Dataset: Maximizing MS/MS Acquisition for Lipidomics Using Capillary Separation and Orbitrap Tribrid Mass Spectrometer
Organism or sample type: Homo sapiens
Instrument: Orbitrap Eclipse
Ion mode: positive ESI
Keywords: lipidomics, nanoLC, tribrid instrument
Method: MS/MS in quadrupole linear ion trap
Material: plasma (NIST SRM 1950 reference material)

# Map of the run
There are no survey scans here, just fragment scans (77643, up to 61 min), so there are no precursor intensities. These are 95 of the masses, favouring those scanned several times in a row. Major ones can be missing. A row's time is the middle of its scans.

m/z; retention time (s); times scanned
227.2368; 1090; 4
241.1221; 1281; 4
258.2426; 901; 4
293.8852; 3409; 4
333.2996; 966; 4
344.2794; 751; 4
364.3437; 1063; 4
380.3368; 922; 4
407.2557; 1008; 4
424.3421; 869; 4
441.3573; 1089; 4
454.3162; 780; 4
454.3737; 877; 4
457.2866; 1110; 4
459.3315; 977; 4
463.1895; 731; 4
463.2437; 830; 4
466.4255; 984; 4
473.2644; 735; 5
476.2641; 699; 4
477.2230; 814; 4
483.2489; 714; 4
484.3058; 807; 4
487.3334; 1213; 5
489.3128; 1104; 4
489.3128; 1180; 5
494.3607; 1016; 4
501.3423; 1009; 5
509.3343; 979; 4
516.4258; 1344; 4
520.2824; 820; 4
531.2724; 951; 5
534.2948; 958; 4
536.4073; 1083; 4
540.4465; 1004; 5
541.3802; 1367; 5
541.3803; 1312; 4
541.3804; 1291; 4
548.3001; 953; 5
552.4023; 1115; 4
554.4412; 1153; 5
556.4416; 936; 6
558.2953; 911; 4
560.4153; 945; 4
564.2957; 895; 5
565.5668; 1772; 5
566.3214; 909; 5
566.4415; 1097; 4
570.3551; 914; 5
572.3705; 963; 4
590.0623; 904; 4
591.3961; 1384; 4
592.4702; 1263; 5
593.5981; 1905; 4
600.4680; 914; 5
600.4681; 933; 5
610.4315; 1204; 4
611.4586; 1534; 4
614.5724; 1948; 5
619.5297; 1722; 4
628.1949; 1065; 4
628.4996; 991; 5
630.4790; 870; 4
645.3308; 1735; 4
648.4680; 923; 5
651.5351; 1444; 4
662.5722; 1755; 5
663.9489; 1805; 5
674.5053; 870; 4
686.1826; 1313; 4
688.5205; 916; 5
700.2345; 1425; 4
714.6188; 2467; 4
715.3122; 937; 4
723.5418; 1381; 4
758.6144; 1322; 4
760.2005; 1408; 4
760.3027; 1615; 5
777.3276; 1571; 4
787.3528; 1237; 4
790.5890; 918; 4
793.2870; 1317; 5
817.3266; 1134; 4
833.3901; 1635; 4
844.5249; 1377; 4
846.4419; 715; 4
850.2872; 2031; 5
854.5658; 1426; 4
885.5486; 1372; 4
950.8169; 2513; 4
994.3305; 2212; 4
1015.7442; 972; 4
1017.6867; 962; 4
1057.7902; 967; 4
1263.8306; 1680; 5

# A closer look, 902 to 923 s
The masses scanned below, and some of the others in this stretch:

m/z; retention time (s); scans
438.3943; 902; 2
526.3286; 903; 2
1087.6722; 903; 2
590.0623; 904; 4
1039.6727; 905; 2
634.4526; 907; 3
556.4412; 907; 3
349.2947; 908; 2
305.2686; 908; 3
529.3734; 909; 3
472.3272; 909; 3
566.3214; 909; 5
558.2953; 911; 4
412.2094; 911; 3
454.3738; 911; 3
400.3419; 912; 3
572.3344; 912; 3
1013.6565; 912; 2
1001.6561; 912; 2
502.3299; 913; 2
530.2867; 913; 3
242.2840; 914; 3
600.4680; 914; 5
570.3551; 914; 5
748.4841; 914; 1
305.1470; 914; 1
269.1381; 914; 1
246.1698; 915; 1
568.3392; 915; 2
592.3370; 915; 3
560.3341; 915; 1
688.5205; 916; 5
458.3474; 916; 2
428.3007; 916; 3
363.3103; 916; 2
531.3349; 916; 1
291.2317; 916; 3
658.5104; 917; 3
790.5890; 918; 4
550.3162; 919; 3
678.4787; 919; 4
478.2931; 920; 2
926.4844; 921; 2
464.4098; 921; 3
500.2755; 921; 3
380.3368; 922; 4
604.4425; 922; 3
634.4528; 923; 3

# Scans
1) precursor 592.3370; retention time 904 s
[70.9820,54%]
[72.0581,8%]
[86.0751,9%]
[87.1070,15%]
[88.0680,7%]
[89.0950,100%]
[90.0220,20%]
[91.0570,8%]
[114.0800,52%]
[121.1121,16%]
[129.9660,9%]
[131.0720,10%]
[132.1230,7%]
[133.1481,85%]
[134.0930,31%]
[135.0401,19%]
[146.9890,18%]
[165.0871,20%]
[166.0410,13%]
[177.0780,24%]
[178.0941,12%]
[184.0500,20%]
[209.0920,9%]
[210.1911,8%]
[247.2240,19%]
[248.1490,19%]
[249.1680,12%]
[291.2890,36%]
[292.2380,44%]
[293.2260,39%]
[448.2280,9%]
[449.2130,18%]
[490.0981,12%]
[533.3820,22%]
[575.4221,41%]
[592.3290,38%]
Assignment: Best ion formula, uncertain: C30H52NNaO7P+. This scan alone may not settle the call.

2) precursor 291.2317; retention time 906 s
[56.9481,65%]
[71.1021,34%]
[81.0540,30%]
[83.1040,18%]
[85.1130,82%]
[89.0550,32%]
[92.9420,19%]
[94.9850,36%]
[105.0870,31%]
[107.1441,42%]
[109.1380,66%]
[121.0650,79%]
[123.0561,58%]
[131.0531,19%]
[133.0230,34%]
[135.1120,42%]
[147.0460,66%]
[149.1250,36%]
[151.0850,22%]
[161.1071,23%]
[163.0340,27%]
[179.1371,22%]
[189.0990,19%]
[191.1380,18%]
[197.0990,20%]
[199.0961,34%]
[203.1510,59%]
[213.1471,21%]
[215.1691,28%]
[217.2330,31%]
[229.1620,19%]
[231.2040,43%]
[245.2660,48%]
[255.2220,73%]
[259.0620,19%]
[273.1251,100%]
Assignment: Best ion formula, uncertain: C19H31O2+. Some main peaks are unassigned, so the spectrum may be mixed.

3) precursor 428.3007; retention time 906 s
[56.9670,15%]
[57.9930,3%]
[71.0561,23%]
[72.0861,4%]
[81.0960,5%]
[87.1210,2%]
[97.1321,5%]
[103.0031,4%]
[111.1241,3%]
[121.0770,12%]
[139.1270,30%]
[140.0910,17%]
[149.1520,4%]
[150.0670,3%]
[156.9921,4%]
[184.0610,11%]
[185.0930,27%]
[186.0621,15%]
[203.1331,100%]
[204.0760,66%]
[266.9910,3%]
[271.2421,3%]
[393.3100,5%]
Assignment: Best ion formula, uncertain: C23H42NO6+. This scan alone may not settle the call. Some main peaks are unassigned, so the spectrum may be mixed.

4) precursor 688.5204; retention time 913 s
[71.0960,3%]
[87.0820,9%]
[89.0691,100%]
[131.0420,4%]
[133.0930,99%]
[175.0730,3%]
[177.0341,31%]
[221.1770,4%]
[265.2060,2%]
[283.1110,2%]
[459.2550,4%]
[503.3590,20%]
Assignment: Best ion formula, uncertain: C34H74NO12+. This scan alone may not settle the call.

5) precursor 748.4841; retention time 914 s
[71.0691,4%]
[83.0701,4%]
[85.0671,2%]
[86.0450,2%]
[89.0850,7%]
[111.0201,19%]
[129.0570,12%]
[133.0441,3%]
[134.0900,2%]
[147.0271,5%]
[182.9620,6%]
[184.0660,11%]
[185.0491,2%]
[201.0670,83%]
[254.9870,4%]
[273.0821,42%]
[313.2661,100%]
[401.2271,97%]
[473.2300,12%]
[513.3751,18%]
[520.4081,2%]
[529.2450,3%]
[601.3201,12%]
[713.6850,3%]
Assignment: Best ion formula, uncertain: C38H70NO13+. This scan alone may not settle the call. Some main peaks are unassigned, so the spectrum may be mixed.

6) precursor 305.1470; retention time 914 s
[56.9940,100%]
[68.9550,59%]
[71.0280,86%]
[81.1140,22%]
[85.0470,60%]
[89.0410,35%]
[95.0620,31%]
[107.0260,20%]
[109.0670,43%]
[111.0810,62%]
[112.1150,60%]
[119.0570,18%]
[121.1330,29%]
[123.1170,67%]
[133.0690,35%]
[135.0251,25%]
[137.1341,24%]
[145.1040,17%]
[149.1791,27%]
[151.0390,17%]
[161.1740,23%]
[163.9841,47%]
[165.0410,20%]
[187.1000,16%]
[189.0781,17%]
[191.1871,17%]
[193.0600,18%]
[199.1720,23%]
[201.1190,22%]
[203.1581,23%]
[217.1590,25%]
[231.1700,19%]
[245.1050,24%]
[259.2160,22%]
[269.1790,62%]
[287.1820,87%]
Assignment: Best ion formula, uncertain: C14H22N2NaO4+. Another ion of the same compound would help confirm this. Some main peaks are unassigned, so the spectrum may be mixed.

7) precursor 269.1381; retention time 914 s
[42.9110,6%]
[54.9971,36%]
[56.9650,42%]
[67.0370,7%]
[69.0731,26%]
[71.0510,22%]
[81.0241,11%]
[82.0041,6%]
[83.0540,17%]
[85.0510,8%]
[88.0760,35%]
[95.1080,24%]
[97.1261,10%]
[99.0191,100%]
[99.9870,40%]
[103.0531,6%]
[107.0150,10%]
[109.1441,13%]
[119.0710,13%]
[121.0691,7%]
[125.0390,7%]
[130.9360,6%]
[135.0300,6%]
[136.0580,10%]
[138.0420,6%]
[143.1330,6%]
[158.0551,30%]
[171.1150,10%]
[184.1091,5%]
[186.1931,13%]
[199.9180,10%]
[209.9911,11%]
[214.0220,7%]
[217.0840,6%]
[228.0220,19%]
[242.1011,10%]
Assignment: No formula scored well. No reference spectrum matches.

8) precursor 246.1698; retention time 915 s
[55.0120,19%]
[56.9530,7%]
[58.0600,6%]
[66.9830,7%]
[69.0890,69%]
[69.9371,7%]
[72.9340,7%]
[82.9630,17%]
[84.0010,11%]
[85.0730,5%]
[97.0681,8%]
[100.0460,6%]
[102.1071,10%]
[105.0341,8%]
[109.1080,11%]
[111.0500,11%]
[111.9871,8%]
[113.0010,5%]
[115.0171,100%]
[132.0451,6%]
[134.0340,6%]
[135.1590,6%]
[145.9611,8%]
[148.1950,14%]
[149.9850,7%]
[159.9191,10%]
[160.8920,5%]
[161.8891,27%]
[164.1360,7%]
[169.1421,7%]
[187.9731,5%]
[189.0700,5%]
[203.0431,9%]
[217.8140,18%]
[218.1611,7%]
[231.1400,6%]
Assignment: Best ion formula, uncertain: C12H24NO4+. Some main peaks are unassigned, so the spectrum may be mixed.

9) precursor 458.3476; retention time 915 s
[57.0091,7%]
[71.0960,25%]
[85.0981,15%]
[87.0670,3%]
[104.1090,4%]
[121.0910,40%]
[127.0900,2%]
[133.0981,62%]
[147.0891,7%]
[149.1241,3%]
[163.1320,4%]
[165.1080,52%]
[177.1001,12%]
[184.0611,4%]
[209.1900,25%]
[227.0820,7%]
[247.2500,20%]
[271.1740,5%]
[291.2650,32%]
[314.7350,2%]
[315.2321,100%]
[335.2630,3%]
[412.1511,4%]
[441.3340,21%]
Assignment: The ion is C25H48NO6+. This scan alone may not settle the call. Some main peaks are unassigned, so the spectrum may be mixed.

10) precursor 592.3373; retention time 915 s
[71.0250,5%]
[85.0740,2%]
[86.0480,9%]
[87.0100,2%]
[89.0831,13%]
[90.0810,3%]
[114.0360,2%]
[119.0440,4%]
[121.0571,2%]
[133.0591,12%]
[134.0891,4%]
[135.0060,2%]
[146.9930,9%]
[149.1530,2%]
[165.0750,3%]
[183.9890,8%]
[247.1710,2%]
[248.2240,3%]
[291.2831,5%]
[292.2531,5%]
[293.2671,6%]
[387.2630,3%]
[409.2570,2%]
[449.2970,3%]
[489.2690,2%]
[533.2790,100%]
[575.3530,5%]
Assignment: Best ion formula, uncertain: C30H52NNaO7P+. This scan alone may not settle the call. Some main peaks are unassigned, so the spectrum may be mixed.

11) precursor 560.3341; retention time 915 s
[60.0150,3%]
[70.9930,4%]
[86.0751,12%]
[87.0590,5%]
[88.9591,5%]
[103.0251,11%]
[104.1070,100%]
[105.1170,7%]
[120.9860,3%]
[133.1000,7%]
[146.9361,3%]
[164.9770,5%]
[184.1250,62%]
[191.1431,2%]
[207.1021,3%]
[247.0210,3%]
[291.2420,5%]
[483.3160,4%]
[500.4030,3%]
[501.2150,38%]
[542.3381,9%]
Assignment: Likely formula C28H50NO8P ([M+H]+, ion C28H51NO8P+). Class: Glycerophospholipids. This scan alone may not settle the call.
Assigned peaks: 133.1000 C10H13+ | 104.1070 C5H14NO+

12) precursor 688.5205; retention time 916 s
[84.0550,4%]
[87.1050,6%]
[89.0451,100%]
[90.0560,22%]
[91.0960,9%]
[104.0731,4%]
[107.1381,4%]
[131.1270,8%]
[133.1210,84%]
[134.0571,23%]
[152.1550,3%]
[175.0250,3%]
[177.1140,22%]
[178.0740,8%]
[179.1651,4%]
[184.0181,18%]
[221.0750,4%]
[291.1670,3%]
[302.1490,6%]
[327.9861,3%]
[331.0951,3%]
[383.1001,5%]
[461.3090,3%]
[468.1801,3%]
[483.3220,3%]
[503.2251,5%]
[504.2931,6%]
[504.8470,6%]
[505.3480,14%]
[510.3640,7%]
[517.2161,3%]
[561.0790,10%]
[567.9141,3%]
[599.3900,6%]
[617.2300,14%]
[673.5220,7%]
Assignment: Best ion formula, uncertain: C34H74NO12+. This scan alone may not settle the call.

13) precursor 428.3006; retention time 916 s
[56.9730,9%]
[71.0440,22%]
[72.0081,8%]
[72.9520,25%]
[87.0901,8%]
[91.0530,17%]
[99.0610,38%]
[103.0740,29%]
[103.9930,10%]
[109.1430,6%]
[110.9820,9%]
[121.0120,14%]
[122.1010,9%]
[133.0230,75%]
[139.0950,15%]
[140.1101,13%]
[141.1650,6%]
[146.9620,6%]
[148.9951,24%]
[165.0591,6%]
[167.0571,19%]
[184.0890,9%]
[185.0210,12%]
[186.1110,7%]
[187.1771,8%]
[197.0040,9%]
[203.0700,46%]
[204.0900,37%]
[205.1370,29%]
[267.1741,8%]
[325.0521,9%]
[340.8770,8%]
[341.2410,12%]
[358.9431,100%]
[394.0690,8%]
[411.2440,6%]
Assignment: Best ion formula, uncertain: C23H42NO6+. This scan alone may not settle the call. Some main peaks are unassigned, so the spectrum may be mixed.

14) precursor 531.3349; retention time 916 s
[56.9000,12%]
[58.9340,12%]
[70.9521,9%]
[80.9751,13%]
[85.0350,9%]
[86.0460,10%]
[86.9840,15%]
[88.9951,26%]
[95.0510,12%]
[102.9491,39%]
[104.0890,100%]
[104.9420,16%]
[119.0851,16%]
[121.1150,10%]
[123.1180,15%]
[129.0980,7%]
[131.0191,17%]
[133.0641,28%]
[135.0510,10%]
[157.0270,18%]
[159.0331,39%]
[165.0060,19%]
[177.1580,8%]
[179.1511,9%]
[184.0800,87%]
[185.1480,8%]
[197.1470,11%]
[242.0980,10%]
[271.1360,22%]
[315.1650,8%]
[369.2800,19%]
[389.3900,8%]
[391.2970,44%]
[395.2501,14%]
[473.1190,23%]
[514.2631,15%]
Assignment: Mass differences fit C6H10O5 to 369.2800. No formula scored well. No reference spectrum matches.

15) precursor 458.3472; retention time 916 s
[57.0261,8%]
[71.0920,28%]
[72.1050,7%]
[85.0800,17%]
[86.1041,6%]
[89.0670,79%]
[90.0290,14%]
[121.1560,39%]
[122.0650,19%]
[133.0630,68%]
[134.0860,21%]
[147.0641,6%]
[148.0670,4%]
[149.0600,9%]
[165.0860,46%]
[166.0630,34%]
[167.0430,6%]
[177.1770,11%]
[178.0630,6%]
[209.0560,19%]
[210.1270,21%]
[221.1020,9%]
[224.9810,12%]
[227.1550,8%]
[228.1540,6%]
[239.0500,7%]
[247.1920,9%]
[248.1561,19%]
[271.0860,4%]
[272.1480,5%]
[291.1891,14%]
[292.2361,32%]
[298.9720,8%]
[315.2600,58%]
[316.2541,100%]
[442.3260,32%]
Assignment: The ion is C25H48NO6+. This scan alone may not settle the call. Some main peaks are unassigned, so the spectrum may be mixed.

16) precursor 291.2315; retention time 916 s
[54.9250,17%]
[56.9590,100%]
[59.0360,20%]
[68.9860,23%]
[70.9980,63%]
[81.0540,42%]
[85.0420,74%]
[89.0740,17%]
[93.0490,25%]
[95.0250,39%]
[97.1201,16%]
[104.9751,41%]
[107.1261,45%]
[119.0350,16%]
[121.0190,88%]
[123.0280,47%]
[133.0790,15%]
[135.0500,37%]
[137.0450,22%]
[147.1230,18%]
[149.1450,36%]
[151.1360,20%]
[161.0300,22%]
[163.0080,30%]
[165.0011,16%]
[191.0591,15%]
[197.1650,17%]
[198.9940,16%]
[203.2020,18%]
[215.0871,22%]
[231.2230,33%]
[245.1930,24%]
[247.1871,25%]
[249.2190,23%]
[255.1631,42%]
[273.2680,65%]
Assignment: Best ion formula, uncertain: C19H31O2+. This scan alone may not settle the call. Some main peaks are unassigned, so the spectrum may be mixed.

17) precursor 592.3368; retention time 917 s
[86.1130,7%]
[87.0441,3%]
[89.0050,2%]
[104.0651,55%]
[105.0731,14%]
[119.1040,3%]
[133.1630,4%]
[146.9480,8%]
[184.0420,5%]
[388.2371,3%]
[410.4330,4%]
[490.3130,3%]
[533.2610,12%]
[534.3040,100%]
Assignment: Best ion formula, uncertain: C30H52NNaO7P+. This scan alone may not settle the call.

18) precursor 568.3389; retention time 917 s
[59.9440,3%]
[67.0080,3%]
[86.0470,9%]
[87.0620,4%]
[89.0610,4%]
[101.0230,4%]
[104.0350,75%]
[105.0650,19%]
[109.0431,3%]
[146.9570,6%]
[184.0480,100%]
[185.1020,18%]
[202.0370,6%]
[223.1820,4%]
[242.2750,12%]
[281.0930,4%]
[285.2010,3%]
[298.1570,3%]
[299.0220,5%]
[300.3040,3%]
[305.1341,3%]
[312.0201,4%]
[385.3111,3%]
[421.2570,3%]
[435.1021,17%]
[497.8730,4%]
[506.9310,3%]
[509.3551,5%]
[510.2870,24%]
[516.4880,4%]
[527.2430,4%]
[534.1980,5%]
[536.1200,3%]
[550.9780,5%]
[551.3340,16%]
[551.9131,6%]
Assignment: Best ion formula, uncertain: C30H51NO7P+. This scan alone may not settle the call.

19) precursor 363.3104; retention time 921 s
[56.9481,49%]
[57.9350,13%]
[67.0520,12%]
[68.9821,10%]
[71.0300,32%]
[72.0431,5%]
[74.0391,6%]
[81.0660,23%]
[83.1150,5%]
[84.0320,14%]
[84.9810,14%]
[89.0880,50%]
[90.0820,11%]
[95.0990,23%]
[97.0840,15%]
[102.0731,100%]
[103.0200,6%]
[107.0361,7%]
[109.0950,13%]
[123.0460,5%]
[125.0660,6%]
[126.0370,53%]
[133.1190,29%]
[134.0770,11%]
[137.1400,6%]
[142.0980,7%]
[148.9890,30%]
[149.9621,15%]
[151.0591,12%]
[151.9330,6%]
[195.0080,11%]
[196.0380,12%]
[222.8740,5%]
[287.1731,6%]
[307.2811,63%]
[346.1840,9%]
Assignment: The ion is C20H43O5+. This scan alone may not settle the call. Some main peaks are unassigned, so the spectrum may be mixed.

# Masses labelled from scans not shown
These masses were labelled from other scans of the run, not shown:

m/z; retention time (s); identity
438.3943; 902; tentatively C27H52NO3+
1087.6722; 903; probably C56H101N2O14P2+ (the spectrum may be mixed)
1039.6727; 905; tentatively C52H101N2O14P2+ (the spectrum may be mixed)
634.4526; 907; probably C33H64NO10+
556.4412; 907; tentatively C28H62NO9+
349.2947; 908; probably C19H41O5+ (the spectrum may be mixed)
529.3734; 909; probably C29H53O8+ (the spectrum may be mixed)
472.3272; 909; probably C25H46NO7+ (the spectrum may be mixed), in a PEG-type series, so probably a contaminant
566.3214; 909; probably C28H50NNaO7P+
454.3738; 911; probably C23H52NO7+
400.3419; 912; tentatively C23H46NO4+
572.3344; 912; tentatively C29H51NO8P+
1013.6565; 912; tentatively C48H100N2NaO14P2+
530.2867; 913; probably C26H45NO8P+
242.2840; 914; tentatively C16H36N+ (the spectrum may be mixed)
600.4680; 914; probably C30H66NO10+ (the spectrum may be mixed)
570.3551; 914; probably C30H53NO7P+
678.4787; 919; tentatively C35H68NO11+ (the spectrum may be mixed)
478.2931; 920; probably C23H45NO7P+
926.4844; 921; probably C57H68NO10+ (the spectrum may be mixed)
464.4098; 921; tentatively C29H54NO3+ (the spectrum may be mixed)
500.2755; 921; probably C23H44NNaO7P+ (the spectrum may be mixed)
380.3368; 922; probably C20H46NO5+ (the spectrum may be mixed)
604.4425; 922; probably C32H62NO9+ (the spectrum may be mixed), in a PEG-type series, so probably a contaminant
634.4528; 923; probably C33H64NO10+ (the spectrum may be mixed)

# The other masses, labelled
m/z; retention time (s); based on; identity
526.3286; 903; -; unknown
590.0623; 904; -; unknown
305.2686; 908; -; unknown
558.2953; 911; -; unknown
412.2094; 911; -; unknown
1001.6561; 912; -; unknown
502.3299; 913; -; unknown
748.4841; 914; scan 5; tentatively C38H70NO13+ (the spectrum may be mixed)
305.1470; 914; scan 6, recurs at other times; tentatively C14H22N2NaO4+ (the spectrum may be mixed) (perhaps background, or a peak's tail)
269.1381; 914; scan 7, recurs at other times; unknown (perhaps background, or a peak's tail)
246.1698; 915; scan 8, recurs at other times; tentatively C12H24NO4+ (the spectrum may be mixed) (perhaps background, or a peak's tail)
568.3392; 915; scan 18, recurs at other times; tentatively C30H51NO7P+ (perhaps background, or a peak's tail)
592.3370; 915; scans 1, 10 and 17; tentatively C30H52NNaO7P+
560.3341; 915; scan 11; probably C28H50NO8P [M+H]+
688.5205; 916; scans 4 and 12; tentatively C34H74NO12+
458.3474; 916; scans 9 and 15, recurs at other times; probably C25H48NO6+ (the spectrum may be mixed) (perhaps background, or a peak's tail)
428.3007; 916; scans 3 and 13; tentatively C23H42NO6+ (the spectrum may be mixed), in a PEG-type series, so probably a contaminant
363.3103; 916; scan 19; probably C20H43O5+ (the spectrum may be mixed)
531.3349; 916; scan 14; unknown
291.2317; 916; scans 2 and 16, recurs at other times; tentatively C19H31O2+ (the spectrum may be mixed) (perhaps background, or a peak's tail)
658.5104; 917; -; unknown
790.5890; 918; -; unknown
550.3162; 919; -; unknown